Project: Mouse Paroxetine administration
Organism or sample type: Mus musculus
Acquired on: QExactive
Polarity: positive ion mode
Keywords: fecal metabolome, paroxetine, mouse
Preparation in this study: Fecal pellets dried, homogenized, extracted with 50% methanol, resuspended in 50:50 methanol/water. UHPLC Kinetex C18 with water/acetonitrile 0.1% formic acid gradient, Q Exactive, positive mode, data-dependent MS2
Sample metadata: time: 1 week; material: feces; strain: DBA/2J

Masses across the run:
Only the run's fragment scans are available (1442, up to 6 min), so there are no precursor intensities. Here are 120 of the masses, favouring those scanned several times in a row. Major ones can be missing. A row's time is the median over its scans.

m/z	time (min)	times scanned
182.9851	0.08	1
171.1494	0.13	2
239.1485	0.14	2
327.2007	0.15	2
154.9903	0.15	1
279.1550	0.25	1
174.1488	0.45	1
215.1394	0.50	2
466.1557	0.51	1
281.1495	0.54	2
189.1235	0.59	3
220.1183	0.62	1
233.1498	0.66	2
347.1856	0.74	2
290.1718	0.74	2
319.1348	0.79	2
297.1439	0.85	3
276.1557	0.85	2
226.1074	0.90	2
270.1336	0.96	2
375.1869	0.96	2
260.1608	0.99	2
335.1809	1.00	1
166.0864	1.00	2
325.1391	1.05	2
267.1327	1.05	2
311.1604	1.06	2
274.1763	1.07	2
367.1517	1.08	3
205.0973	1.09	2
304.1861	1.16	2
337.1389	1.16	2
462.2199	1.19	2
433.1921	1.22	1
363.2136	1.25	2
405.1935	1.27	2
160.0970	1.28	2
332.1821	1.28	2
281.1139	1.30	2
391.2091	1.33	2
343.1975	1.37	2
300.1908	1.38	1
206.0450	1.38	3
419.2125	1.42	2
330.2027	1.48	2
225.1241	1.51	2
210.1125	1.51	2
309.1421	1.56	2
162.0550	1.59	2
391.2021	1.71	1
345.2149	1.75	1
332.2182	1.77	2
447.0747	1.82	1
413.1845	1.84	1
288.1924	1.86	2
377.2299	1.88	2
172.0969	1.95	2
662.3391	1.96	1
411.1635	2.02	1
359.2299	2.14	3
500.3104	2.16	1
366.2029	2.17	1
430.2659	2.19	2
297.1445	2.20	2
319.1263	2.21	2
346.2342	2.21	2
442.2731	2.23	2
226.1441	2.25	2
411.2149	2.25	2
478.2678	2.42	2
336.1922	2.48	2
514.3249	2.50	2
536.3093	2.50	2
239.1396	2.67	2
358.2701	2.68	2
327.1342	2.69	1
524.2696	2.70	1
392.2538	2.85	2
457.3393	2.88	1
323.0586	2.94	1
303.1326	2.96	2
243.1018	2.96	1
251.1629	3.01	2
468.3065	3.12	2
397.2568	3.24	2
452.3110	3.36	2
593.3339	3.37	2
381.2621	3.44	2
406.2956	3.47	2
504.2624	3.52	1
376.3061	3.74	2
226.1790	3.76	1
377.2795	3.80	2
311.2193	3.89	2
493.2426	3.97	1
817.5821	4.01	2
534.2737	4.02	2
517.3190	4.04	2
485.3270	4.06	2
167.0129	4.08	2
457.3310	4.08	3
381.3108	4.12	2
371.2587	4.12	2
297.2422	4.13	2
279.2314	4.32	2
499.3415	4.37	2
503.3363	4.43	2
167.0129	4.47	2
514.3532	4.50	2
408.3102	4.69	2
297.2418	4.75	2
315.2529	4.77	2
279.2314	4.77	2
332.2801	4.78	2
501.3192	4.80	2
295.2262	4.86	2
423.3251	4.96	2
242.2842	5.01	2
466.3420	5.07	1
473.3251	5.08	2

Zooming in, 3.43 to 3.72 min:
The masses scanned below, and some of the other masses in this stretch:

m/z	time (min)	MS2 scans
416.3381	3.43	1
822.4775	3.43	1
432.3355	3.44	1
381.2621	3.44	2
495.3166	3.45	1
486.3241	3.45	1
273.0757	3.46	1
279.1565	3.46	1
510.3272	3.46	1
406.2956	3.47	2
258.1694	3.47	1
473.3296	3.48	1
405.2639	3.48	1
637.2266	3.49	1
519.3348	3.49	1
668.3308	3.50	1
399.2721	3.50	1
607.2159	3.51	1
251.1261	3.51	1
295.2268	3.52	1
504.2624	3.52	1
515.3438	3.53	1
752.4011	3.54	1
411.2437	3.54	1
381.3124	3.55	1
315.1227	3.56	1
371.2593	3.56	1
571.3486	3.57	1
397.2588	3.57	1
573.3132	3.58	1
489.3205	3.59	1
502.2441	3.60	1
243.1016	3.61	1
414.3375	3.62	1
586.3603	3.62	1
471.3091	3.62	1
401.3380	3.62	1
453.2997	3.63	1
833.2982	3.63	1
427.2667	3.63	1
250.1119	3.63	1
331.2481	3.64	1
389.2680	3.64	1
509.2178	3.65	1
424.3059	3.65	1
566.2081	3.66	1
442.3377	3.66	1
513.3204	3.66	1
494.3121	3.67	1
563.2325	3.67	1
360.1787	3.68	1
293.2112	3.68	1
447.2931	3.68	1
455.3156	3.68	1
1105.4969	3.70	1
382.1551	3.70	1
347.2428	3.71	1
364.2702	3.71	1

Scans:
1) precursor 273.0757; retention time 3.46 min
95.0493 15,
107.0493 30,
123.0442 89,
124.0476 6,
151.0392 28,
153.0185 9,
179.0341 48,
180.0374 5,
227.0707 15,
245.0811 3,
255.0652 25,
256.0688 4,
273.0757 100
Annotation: Tentatively BIDD:ER0071, O=C1c2c(O)cc(O)cc2OCC1c1ccc(O)cc1 (C15H12O5, [M+H]+).
Possible structures for C15H12O5 [M+H]+ (probability): BIDD:ER0071, O=C1c2c(O)cc(O)cc2OCC1c1ccc(O)cc1 53%; 6-Hydroxydihydrodaidzein, O=C1c2cc(O)c(O)cc2OCC1c1ccc(O)cc1 18%; 8-Hydroxydihydrodaidzein, O=C1c2ccc(O)c(O)c2OCC1c1ccc(O)cc1 5%; 7,8-dihydroxy-3-(4-hydroxyphenyl)-3,4-dihydrochromen-2-one, O=C1Oc2c(ccc(O)c2O)CC1c1ccc(O)cc1 4%; something else 20%
Annotated peaks: m/z 273.0757 C15H13O5+ precursor; m/z 255.0652 C15H11O4+ (loss of H2O); m/z 227.0707 C14H11O3+ (loss of CH2O2); m/z 179.0341 C9H7O4+ (loss of C6H6O); m/z 153.0185 C7H5O4+; m/z 151.0392 C8H7O3+; m/z 123.0442 C7H7O2+; m/z 107.0493 C7H7O+; m/z 95.0493 C6H7O+

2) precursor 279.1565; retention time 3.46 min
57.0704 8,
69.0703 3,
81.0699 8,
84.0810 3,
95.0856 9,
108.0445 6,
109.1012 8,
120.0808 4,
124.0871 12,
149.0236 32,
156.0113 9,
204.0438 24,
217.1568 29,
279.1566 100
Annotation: Low-mass fragments fit 120.0808 C8H10N+, 109.1012 C8H13+, 95.0856 C7H11+, 84.0810 C5H10N+, 81.0699 C6H9+, 69.0703 C5H9+, 57.0704 C4H9+.

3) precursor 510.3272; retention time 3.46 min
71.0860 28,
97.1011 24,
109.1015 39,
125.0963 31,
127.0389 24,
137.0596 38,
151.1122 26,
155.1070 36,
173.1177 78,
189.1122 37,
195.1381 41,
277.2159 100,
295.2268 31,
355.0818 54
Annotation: C24H48NO10+; most likely C24H44O10 as [M+NH4]+. No structure assigned.
Annotated peaks: m/z 277.2159 C18H29O2+; m/z 195.1381 C12H19O2+; m/z 189.1122 C9H17O4+; m/z 173.1177 C9H17O3+; m/z 155.1070 C9H15O2+; m/z 151.1122 C10H15O+; m/z 137.0596 C8H9O2+; m/z 127.0389 C6H7O3+; m/z 125.0963 C8H13O+; m/z 109.1015 C8H13+; m/z 97.1011 C7H13+; m/z 71.0860 C5H11+

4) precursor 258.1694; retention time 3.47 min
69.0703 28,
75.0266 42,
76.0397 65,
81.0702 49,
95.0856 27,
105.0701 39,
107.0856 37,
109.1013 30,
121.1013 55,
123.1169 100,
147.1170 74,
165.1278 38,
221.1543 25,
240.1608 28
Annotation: Composition C13H24NO4+; not identified further.
Annotated peaks: m/z 240.1608 C13H22NO3+ (loss of H2O); m/z 165.1278 C11H17O+ (loss of C2H7NO3); m/z 147.1170 C11H15+; m/z 123.1169 C9H15+; m/z 121.1013 C9H13+; m/z 109.1013 C8H13+; m/z 107.0856 C8H11+; m/z 105.0701 C8H9+; m/z 95.0856 C7H11+; m/z 81.0702 C6H9+; m/z 76.0397 C2H6NO2+; m/z 69.0703 C5H9+

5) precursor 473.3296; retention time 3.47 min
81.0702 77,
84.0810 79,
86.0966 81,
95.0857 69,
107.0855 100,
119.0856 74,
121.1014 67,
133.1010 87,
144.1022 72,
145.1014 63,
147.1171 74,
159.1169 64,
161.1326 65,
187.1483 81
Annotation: Low-mass fragments fit 161.1326 C12H17+, 159.1169 C12H15+, 147.1171 C11H15+, 145.1014 C11H13+, 144.1022 C7H14NO2+, 133.1010 C10H13+, 121.1014 C9H13+, 119.0856 C9H11+, 107.0855 C8H11+, 95.0857 C7H11+, 86.0966 C5H12N+, 84.0810 C5H10N+, 81.0702 C6H9+.

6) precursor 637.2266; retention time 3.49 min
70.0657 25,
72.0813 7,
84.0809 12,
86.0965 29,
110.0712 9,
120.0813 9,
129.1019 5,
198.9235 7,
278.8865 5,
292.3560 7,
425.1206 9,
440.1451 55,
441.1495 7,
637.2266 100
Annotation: Low-mass fragments fit 120.0813 C8H10N+, 110.0712 C5H8N3+, 86.0965 C5H12N+, 84.0809 C5H10N+, 72.0813 C4H10N+, 70.0657 C4H8N+.

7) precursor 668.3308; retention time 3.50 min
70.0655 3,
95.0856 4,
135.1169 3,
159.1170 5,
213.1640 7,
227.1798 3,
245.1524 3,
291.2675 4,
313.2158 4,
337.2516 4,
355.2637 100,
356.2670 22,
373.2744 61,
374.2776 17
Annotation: C30H54NO13S+; most likely C30H50O13S as [M+NH4]+. No structure assigned. Class: Steroids and steroid derivatives.
Annotated peaks: m/z 373.2744 C24H37O3+; m/z 355.2637 C24H35O2+; m/z 337.2516 C24H33O+; m/z 213.1640 C16H21+; m/z 159.1170 C12H15+

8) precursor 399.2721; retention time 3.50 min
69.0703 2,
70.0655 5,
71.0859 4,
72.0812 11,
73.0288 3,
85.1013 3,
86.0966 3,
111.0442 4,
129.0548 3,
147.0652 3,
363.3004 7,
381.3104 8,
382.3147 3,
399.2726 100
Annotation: Low-mass fragments fit 86.0966 C5H12N+, 85.1013 C6H13+, 73.0288 C3H5O2+, 72.0812 C4H10N+, 71.0859 C5H11+, 70.0655 C4H8N+, 69.0703 C5H9+.

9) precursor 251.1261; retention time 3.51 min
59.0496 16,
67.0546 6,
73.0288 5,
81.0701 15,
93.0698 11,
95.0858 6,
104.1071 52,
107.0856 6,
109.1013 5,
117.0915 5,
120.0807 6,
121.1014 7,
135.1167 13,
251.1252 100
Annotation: Low-mass fragments fit 135.1167 C10H15+, 121.1014 C9H13+, 120.0807 C8H10N+, 117.0915 C6H13O2+, 109.1013 C8H13+, 107.0856 C8H11+, 104.1071 C5H14NO+, 95.0858 C7H11+, 93.0698 C7H9+, 81.0701 C6H9+, 73.0288 C3H5O2+, 67.0546 C5H7+, 59.0496 C3H7O+.

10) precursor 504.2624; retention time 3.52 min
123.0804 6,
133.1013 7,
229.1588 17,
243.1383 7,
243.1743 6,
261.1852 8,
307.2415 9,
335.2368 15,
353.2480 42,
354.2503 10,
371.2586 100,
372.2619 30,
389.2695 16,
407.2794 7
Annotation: Composition C24H42NO8S+; not identified further.

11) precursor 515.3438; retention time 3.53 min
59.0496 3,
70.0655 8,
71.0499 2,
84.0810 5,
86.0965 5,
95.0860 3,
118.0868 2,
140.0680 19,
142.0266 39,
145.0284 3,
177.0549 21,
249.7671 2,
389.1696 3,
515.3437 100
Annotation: Low-mass fragments fit 118.0868 C5H12NO2+, 95.0860 C7H11+, 86.0965 C5H12N+, 84.0810 C5H10N+, 71.0499 C4H7O+, 70.0655 C4H8N+, 59.0496 C3H7O+.

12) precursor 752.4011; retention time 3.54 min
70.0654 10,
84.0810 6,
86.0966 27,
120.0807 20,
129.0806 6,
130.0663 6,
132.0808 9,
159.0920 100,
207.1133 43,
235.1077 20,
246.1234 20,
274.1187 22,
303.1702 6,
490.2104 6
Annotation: Low-mass fragments fit 159.0920 C10H11N2+, 132.0808 C9H10N+, 120.0807 C8H10N+, 86.0966 C5H12N+, 84.0810 C5H10N+, 70.0654 C4H8N+.

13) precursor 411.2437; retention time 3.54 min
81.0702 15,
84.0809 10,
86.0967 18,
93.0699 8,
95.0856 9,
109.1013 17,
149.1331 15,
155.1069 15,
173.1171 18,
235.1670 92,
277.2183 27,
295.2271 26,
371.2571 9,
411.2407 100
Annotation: Low-mass fragments fit 155.1069 C9H15O2+, 149.1331 C11H17+, 109.1013 C8H13+, 95.0856 C7H11+, 93.0699 C7H9+, 86.0967 C5H12N+, 84.0809 C5H10N+, 81.0702 C6H9+.

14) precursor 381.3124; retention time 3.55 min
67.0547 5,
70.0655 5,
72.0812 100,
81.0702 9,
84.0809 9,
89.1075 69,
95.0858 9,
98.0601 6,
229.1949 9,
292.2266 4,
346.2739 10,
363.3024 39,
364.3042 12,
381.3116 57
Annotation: C22H41N2O3+; most likely C22H40N2O3 as [M+H]+. No structure assigned.
Possible structures for C22H40N2O3 [M+H]+ (probability): CCCCCC(O)C=CC1CCC(=O)C1CCCCC(=O)NCCCCN (in silico) 11%; something else 89%
Annotated peaks: m/z 381.3116 C22H41N2O3+ precursor; m/z 363.3024 C22H39N2O2+ (loss of H2O); m/z 346.2739 C22H36NO2+ (loss of H2O + NH3); m/z 292.2266 C18H30NO2+ (loss of C4H11NO); m/z 98.0601 C5H8NO+; m/z 95.0858 C7H11+; m/z 89.1075 C4H13N2+; m/z 84.0809 C5H10N+; m/z 81.0702 C6H9+; m/z 72.0812 C4H10N+; m/z 70.0655 C4H8N+; m/z 67.0547 C5H7+

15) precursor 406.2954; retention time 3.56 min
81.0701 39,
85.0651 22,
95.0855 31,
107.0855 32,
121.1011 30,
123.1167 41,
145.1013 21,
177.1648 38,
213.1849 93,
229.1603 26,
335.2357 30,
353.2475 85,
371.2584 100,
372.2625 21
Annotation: [M+NH4]+ of C24H36O4; a weak lead is 3,12-Diketocholanic acid, CC(CCC(=O)O)C1CCC2C3CCC4CC(=O)CCC4(C)C3CC(=O)C12C or something close to it. Class: Steroids and steroid derivatives.
Possible structures for C24H36O4 [M+NH4]+ (probability): 3,12-Diketocholanic acid, CC(CCC(=O)O)C1CCC2C3CCC4CC(=O)CCC4(C)C3CC(=O)C12C 44%; 3,6-Diketocholanic acid, CC(CCC(=O)O)C1CCC2C3CC(=O)C4CC(=O)CCC4(C)C3CCC12C 6%; something else 50%
Annotated peaks: m/z 371.2584 C24H35O3+ (loss of H2O + NH3); m/z 353.2475 C24H33O2+ (loss of 2 H2O + NH3); m/z 335.2357 C24H31O+; m/z 213.1849 C13H25O2+; m/z 177.1648 C13H21+; m/z 145.1013 C11H13+; m/z 123.1167 C9H15+; m/z 121.1011 C9H13+; m/z 107.0855 C8H11+; m/z 95.0855 C7H11+; m/z 85.0651 C5H9O+; m/z 81.0701 C6H9+

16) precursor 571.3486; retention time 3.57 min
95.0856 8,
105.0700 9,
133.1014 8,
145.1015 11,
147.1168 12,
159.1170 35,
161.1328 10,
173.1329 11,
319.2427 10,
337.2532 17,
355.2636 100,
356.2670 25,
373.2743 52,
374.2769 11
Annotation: C30H51O10+; most likely C30H50O10 as [M+H]+. No structure assigned. Much of the strong signal is not assigned to this ion.

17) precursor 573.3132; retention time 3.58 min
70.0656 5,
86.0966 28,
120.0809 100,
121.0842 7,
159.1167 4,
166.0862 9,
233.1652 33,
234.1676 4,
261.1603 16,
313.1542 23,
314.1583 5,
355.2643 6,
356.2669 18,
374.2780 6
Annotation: Low-mass fragments fit 120.0809 C8H10N+, 86.0966 C5H12N+, 70.0656 C4H8N+.

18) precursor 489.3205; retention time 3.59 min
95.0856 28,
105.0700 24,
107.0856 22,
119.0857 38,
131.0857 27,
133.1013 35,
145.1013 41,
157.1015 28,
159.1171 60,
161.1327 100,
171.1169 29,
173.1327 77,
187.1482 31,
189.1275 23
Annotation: Level 3: related to the [M+H]+ ion of ilexgeninA, CC1CCC2(C(=O)O)CCC3(C)C(=CCC4C5(C)CCC(O)C(C)(C(=O)O)C5CCC43C)C2C1(C)O, with -CH2 (-14.0157 Da). Likely C29H44O6, observed as [M+H]+. The scaffold is a hypothesis.
Annotated peaks: m/z 187.1482 C14H19+; m/z 173.1327 C13H17+; m/z 171.1169 C13H15+; m/z 161.1327 C12H17+; m/z 159.1171 C12H15+; m/z 157.1015 C12H13+; m/z 145.1013 C11H13+; m/z 133.1013 C10H13+; m/z 131.0857 C10H11+; m/z 119.0857 C9H11+; m/z 107.0856 C8H11+; m/z 105.0700 C8H9+; m/z 95.0856 C7H11+

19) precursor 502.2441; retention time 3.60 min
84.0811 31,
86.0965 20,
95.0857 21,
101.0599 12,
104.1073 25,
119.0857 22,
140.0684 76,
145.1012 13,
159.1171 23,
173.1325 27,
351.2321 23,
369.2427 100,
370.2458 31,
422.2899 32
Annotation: Best ion formula, uncertain: C24H40NO8S+. Class: Steroids and steroid derivatives.
Annotated peaks: m/z 422.2899 C24H40NO5+ (loss of SO3); m/z 173.1325 C13H17+; m/z 159.1171 C12H15+; m/z 145.1012 C11H13+; m/z 119.0857 C9H11+; m/z 101.0599 C5H9O2+; m/z 95.0857 C7H11+

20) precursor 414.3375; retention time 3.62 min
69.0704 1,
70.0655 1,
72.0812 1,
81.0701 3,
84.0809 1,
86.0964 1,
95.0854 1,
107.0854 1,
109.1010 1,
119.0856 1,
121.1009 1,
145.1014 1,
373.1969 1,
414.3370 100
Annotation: Best ion formula, uncertain: C27H44NO2+.
Possible structures for C27H43NO2 [M+H]+ (probability): CC(C)CCCC(C)C1CCC2C1(C)CCC1C23C=CC2(CC(=N)CCC12C)OO3 10%; something else 90%
Annotated peaks: m/z 414.3370 C27H44NO2+ precursor; m/z 145.1014 C11H13+; m/z 121.1009 C9H13+; m/z 119.0856 C9H11+; m/z 109.1010 C8H13+; m/z 107.0854 C8H11+; m/z 95.0854 C7H11+; m/z 86.0964 C5H12N+; m/z 84.0809 C5H10N+; m/z 81.0701 C6H9+; m/z 72.0812 C4H10N+; m/z 70.0655 C4H8N+; m/z 69.0704 C5H9+

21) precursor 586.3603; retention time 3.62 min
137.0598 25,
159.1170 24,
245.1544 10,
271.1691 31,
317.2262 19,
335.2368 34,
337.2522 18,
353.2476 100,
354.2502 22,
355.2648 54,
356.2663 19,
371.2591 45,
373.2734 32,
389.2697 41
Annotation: Low-mass fragments fit 159.1170 C12H15+.

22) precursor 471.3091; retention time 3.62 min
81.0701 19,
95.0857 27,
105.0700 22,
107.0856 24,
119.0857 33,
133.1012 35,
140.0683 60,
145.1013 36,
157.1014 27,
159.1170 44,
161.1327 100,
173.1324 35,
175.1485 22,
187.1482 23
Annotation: Comes out with scan 18, and the two masses fit one molecule, C29H44O6, as [M+H]+ there and [M+H-H2O]+ here. So this ion is probably C29H43O5+.
Annotated peaks: m/z 187.1482 C14H19+; m/z 175.1485 C13H19+; m/z 173.1324 C13H17+; m/z 161.1327 C12H17+; m/z 159.1170 C12H15+; m/z 157.1014 C12H13+; m/z 145.1013 C11H13+; m/z 133.1012 C10H13+; m/z 119.0857 C9H11+; m/z 107.0856 C8H11+; m/z 105.0700 C8H9+; m/z 95.0857 C7H11+; m/z 81.0701 C6H9+

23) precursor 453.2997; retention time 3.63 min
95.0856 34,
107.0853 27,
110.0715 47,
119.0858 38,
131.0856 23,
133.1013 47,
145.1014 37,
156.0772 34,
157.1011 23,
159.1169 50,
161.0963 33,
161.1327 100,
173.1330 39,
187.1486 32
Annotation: Comes out with scan 18, and the two masses fit one molecule, C29H44O6, as [M+H]+ there and [M+H-2H2O]+ here. From this scan alone: Low-mass fragments fit 173.1330 C13H17+, 161.1327 C12H17+, 159.1169 C12H15+, 157.1011 C12H13+, 145.1014 C11H13+, 133.1013 C10H13+, 131.0856 C10H11+, 119.0858 C9H11+, 107.0853 C8H11+, 95.0856 C7H11+.

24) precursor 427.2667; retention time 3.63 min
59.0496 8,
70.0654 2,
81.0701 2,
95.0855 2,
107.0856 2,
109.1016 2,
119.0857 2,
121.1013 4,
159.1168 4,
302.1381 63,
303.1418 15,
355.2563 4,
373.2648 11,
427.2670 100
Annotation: Best ion formula, uncertain: C21H40NaO7+. This ion alone may not settle the call.

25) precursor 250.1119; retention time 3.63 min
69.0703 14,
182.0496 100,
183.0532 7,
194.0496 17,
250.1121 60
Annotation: Tentatively N-(3-methylbut-2-enyl)-2-methylsulfanyl-7H-purin-6-amine, CSc1nc(NCC=C(C)C)c2[nH]cnc2n1 (C11H15N5S, [M+H]+).
Possible structures for C11H15N5S [M+H]+ (probability): N-(3-methylbut-2-enyl)-2-methylsulfanyl-7H-purin-6-amine, CSc1nc(NCC=C(C)C)c2[nH]cnc2n1 68%; something else 32%
Annotated peaks: m/z 250.1121 C11H16N5S+ precursor; m/z 194.0496 C7H8N5S+ (loss of C4H8); m/z 182.0496 C6H8N5S+ (loss of C5H8); m/z 69.0703 C5H9+

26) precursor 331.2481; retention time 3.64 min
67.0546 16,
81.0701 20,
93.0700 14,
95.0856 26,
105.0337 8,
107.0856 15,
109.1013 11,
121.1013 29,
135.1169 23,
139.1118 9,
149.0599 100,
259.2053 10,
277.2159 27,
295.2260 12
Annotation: C18H35O5+; most likely C18H34O5 as [M+H]+. No structure assigned.
Annotated peaks: m/z 295.2260 C18H31O3+ (loss of 2 H2O); m/z 277.2159 C18H29O2+ (loss of 3 H2O); m/z 259.2053 C18H27O+; m/z 149.0599 C9H9O2+; m/z 139.1118 C9H15O+; m/z 135.1169 C10H15+; m/z 121.1013 C9H13+; m/z 109.1013 C8H13+; m/z 107.0856 C8H11+; m/z 105.0337 C7H5O+; m/z 95.0856 C7H11+; m/z 93.0700 C7H9+; m/z 81.0701 C6H9+; m/z 67.0546 C5H7+

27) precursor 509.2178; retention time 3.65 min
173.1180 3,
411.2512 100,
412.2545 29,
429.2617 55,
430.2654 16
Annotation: C24H38NaO8S+; most likely C24H38O8S as [M+Na]+. No structure assigned.
Possible structures for C24H38O8S [M+Na]+ (probability): CC(CCC(=O)O)C1CCC2C3C(O)CC4CC(OS(=O)(=O)O)CCC4(C)C3CC(=O)C12C (in silico) 13%; CC(CCC(=O)O)C1CCC2C3C(OS(=O)(=O)O)CC4CC(=O)CCC4(C)C3CC(O)C12C 13%; CC(CCC(=O)O)C1CCC2C3C(=O)CC4CC(O)CCC4(C)C3CC(OS(=O)(=O)O)C12C (in silico) 3%; something else 71%
Annotated peaks: m/z 429.2617 C24H38NaO5+ (loss of SO3); m/z 411.2512 C24H36NaO4+ (loss of H2O4S)

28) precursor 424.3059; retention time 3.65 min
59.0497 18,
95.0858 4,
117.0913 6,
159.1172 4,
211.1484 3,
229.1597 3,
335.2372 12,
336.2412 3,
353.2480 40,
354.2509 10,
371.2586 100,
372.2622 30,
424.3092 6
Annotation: Likely 3-Dehydrocholic acid, CC(CCC(=O)O)C1CCC2C3C(O)CC4CC(=O)CCC4(C)C3CC(O)C12C or a close isomer (C24H38O5, [M+NH4]+).
Possible structures for C24H38O5 [M+NH4]+ (probability): 3-Dehydrocholic acid, CC(CCC(=O)O)C1CCC2C3C(O)CC4CC(=O)CCC4(C)C3CC(O)C12C 29%; something else 71%
Annotated peaks: m/z 424.3092 C24H42NO5+ precursor; m/z 371.2586 C24H35O3+ (loss of 2 H2O + NH3); m/z 353.2480 C24H33O2+; m/z 335.2372 C24H31O+; m/z 159.1172 C12H15+; m/z 117.0913 C6H13O2+; m/z 59.0497 C3H7O+

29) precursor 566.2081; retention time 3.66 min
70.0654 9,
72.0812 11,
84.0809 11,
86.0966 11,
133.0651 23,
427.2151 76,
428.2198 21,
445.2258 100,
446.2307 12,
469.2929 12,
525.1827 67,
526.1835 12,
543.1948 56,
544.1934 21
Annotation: Low-mass fragments fit 86.0966 C5H12N+, 84.0809 C5H10N+, 72.0812 C4H10N+, 70.0654 C4H8N+.

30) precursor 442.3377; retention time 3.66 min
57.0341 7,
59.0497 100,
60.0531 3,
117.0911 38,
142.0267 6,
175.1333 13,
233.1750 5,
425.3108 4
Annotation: [M+NH4]+ of C21H44O8, probably PPG (7), CC(O)COC(C)COC(C)COC(C)COC(C)COC(C)COC(C)CO.
Possible structures for C21H44O8 [M+NH4]+ (probability): PPG (7), CC(O)COC(C)COC(C)COC(C)COC(C)COC(C)COC(C)CO 86%; CC(O)COCC(C)OCC(C)OCC(C)OCC(C)OCC(C)OCC(C)O 3%; something else 11%
Annotated peaks: m/z 233.1750 C12H25O4+; m/z 175.1333 C9H19O3+; m/z 117.0911 C6H13O2+; m/z 59.0497 C3H7O+; m/z 57.0341 C3H5O+

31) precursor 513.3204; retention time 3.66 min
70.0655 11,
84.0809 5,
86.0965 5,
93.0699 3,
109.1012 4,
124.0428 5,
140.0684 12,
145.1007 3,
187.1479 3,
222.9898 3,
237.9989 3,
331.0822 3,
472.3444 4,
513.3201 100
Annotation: Low-mass fragments fit 145.1007 C11H13+, 109.1012 C8H13+, 93.0699 C7H9+, 86.0965 C5H12N+, 84.0809 C5H10N+, 70.0655 C4H8N+.

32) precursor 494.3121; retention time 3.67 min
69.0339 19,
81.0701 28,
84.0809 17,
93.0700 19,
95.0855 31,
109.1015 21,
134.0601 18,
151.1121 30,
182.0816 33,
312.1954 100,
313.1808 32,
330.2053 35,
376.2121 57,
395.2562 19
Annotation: Best ion formula, uncertain: C27H44NO7+.
Annotated peaks: m/z 395.2562 C26H35O3+; m/z 376.2121 C21H30NO5+; m/z 330.2053 C20H28NO3+; m/z 182.0816 C9H12NO3+; m/z 151.1121 C10H15O+; m/z 134.0601 C8H8NO+; m/z 109.1015 C8H13+; m/z 95.0855 C7H11+; m/z 93.0700 C7H9+; m/z 84.0809 C5H10N+; m/z 81.0701 C6H9+; m/z 69.0339 C4H5O+

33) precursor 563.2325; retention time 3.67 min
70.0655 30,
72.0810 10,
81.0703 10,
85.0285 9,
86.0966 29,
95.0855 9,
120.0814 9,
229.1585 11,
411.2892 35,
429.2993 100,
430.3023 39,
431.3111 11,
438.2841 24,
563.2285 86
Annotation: Low-mass fragments fit 120.0814 C8H10N+, 95.0855 C7H11+, 86.0966 C5H12N+, 85.0285 C4H5O2+, 81.0703 C6H9+, 72.0810 C4H10N+, 70.0655 C4H8N+.

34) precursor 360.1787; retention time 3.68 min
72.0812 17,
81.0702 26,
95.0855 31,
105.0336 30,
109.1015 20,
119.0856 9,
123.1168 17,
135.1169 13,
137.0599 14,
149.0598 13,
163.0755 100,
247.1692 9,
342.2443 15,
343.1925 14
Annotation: C20H26NO5+; most likely C20H22O5 as [M+NH4]+. No structure assigned. Class: Benzene and substituted derivatives. This scan alone may not settle the call.
Possible structures for C20H22O5 [M+NH4]+ (probability): Di(propylene glycol) dibenzoate, CC(COCC(C)OC(=O)c1ccccc1)OC(=O)c1ccccc1 28%; 2-(2-benzoyloxypropoxy)propyl benzoate, CC(COC(=O)c1ccccc1)OCC(C)OC(=O)c1ccccc1 12%; 2-(1-benzoyloxypropan-2-yloxy)propyl benzoate, CC(COC(=O)c1ccccc1)OC(C)COC(=O)c1ccccc1 5%; 3-(3-benzoyloxypropoxy)propyl benzoate, O=C(OCCCOCCCOC(=O)c1ccccc1)c1ccccc1 4%; something else 51%
Annotated peaks: m/z 247.1692 C16H23O2+; m/z 163.0755 C10H11O2+; m/z 149.0598 C9H9O2+; m/z 137.0599 C8H9O2+; m/z 135.1169 C10H15+; m/z 123.1168 C9H15+; m/z 119.0856 C9H11+; m/z 109.1015 C8H13+; m/z 105.0336 C7H5O+; m/z 95.0855 C7H11+; m/z 81.0702 C6H9+

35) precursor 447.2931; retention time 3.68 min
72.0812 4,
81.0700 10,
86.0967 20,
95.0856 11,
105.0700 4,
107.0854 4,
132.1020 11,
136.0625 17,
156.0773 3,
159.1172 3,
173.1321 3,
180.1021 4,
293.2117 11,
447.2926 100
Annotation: Appears at about the same time as scan 30, and together they fit one molecule, C21H44O8, as [M+NH4]+ there and [M+Na]+ here. Without that clue: Low-mass fragments fit 173.1321 C13H17+, 159.1172 C12H15+, 107.0854 C8H11+, 105.0700 C8H9+, 95.0856 C7H11+, 86.0967 C5H12N+, 81.0700 C6H9+, 72.0812 C4H10N+.

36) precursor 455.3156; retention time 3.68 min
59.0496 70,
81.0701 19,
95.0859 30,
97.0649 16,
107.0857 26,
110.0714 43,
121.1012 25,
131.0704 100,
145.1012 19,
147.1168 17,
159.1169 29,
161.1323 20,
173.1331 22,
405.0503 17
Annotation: Best ion formula, uncertain: C29H43O4+. This ion alone may not settle the call.
Annotated peaks: m/z 173.1331 C13H17+; m/z 161.1323 C12H17+; m/z 159.1169 C12H15+; m/z 147.1168 C11H15+; m/z 145.1012 C11H13+; m/z 131.0704 C6H11O3+; m/z 121.1012 C9H13+; m/z 107.0857 C8H11+; m/z 97.0649 C6H9O+; m/z 95.0859 C7H11+; m/z 81.0701 C6H9+; m/z 59.0496 C3H7O+

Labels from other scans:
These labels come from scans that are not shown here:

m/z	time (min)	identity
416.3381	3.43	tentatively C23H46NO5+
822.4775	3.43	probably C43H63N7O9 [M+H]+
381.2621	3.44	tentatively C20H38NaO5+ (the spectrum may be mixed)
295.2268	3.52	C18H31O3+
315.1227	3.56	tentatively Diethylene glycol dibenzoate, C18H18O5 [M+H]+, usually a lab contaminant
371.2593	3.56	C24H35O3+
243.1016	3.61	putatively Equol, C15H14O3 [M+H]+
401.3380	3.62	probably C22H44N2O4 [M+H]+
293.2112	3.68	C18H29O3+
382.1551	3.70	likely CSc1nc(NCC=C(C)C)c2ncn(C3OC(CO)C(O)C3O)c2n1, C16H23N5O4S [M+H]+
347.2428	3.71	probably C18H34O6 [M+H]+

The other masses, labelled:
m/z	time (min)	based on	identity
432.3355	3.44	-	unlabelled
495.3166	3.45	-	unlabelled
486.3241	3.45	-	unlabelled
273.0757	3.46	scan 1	tentatively BIDD:ER0071, C15H12O5 [M+H]+
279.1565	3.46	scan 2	unlabelled
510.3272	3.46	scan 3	probably C24H44O10 [M+NH4]+
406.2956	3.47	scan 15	tentatively 3,12-Diketocholanic acid or an isomer, C24H36O4 [M+NH4]+
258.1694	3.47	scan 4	C13H24NO4+
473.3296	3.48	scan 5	unlabelled
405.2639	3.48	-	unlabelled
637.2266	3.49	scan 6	unlabelled
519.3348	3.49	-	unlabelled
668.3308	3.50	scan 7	probably C30H50O13S [M+NH4]+
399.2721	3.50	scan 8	unlabelled
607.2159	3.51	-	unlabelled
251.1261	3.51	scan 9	unlabelled
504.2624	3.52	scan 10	probably C24H42NO8S+
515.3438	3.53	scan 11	unlabelled
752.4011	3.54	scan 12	unlabelled
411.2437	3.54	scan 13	unlabelled
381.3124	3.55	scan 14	probably C22H40N2O3 [M+H]+
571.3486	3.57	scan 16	probably C30H50O10 [M+H]+ (the spectrum may be mixed)
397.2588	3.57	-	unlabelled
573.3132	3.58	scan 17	unlabelled
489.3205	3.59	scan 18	probably C29H44O6 [M+H]+
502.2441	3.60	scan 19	tentatively C24H40NO8S+
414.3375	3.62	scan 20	tentatively C27H44NO2+
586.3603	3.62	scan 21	unlabelled
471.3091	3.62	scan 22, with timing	probably [M+H-H2O]+ of the molecule that gives 489.3205 (C29H44O6)
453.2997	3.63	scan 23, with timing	probably [M+H-2H2O]+ of the molecule that gives 489.3205 (C29H44O6)
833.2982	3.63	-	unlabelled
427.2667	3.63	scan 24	tentatively C21H40NaO7+
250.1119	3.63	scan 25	tentatively N-(3-methylbut-2-enyl)-2-methylsulfanyl-7H-purin-6-amine, C11H15N5S [M+H]+
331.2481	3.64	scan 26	probably C18H34O5 [M+H]+
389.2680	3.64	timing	probably [M+H-H2O]+ of the molecule that gives 424.3059 (likely 3-Dehydrocholic acid or an isomer)
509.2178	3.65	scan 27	probably C24H38O8S [M+Na]+
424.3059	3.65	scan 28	likely 3-Dehydrocholic acid or an isomer, C24H38O5 [M+NH4]+
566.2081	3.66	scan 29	unlabelled
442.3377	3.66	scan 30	likely PPG (7), C21H44O8 [M+NH4]+, usually a lab contaminant
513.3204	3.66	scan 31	unlabelled
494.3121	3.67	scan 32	tentatively C27H44NO7+
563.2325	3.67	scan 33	unlabelled
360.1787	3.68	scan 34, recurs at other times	probably C20H22O5 [M+NH4]+ (perhaps background, or a peak's tail)
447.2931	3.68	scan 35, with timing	probably [M+Na]+ of the molecule that gives 442.3377 (likely PPG (7)), usually a lab contaminant
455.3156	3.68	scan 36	tentatively C29H43O4+
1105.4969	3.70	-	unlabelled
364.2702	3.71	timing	probably [M+NH4]+ of the molecule that gives 347.2428 (C18H34O6)

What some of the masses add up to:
- At 3.59 min, 3 masses probably come from one molecule, C29H44O6: 489.3205 [M+H]+, 471.3091 [M+H-H2O]+ and 453.2997 [M+H-2H2O]+.
- At 3.65 min, 2 masses probably come from one molecule, likely 3-Dehydrocholic acid or an isomer (C24H38O5): 424.3059 [M+NH4]+ and 389.2680 [M+H-H2O]+.
- At 3.66 min, 2 masses probably come from one molecule, likely PPG (7) (C21H44O8), usually a lab contaminant: 442.3377 [M+NH4]+ and 447.2931 [M+Na]+.
- At 3.71 min, 2 masses probably come from one molecule, C18H34O6: 347.2428 [M+H]+ and 364.2702 [M+NH4]+.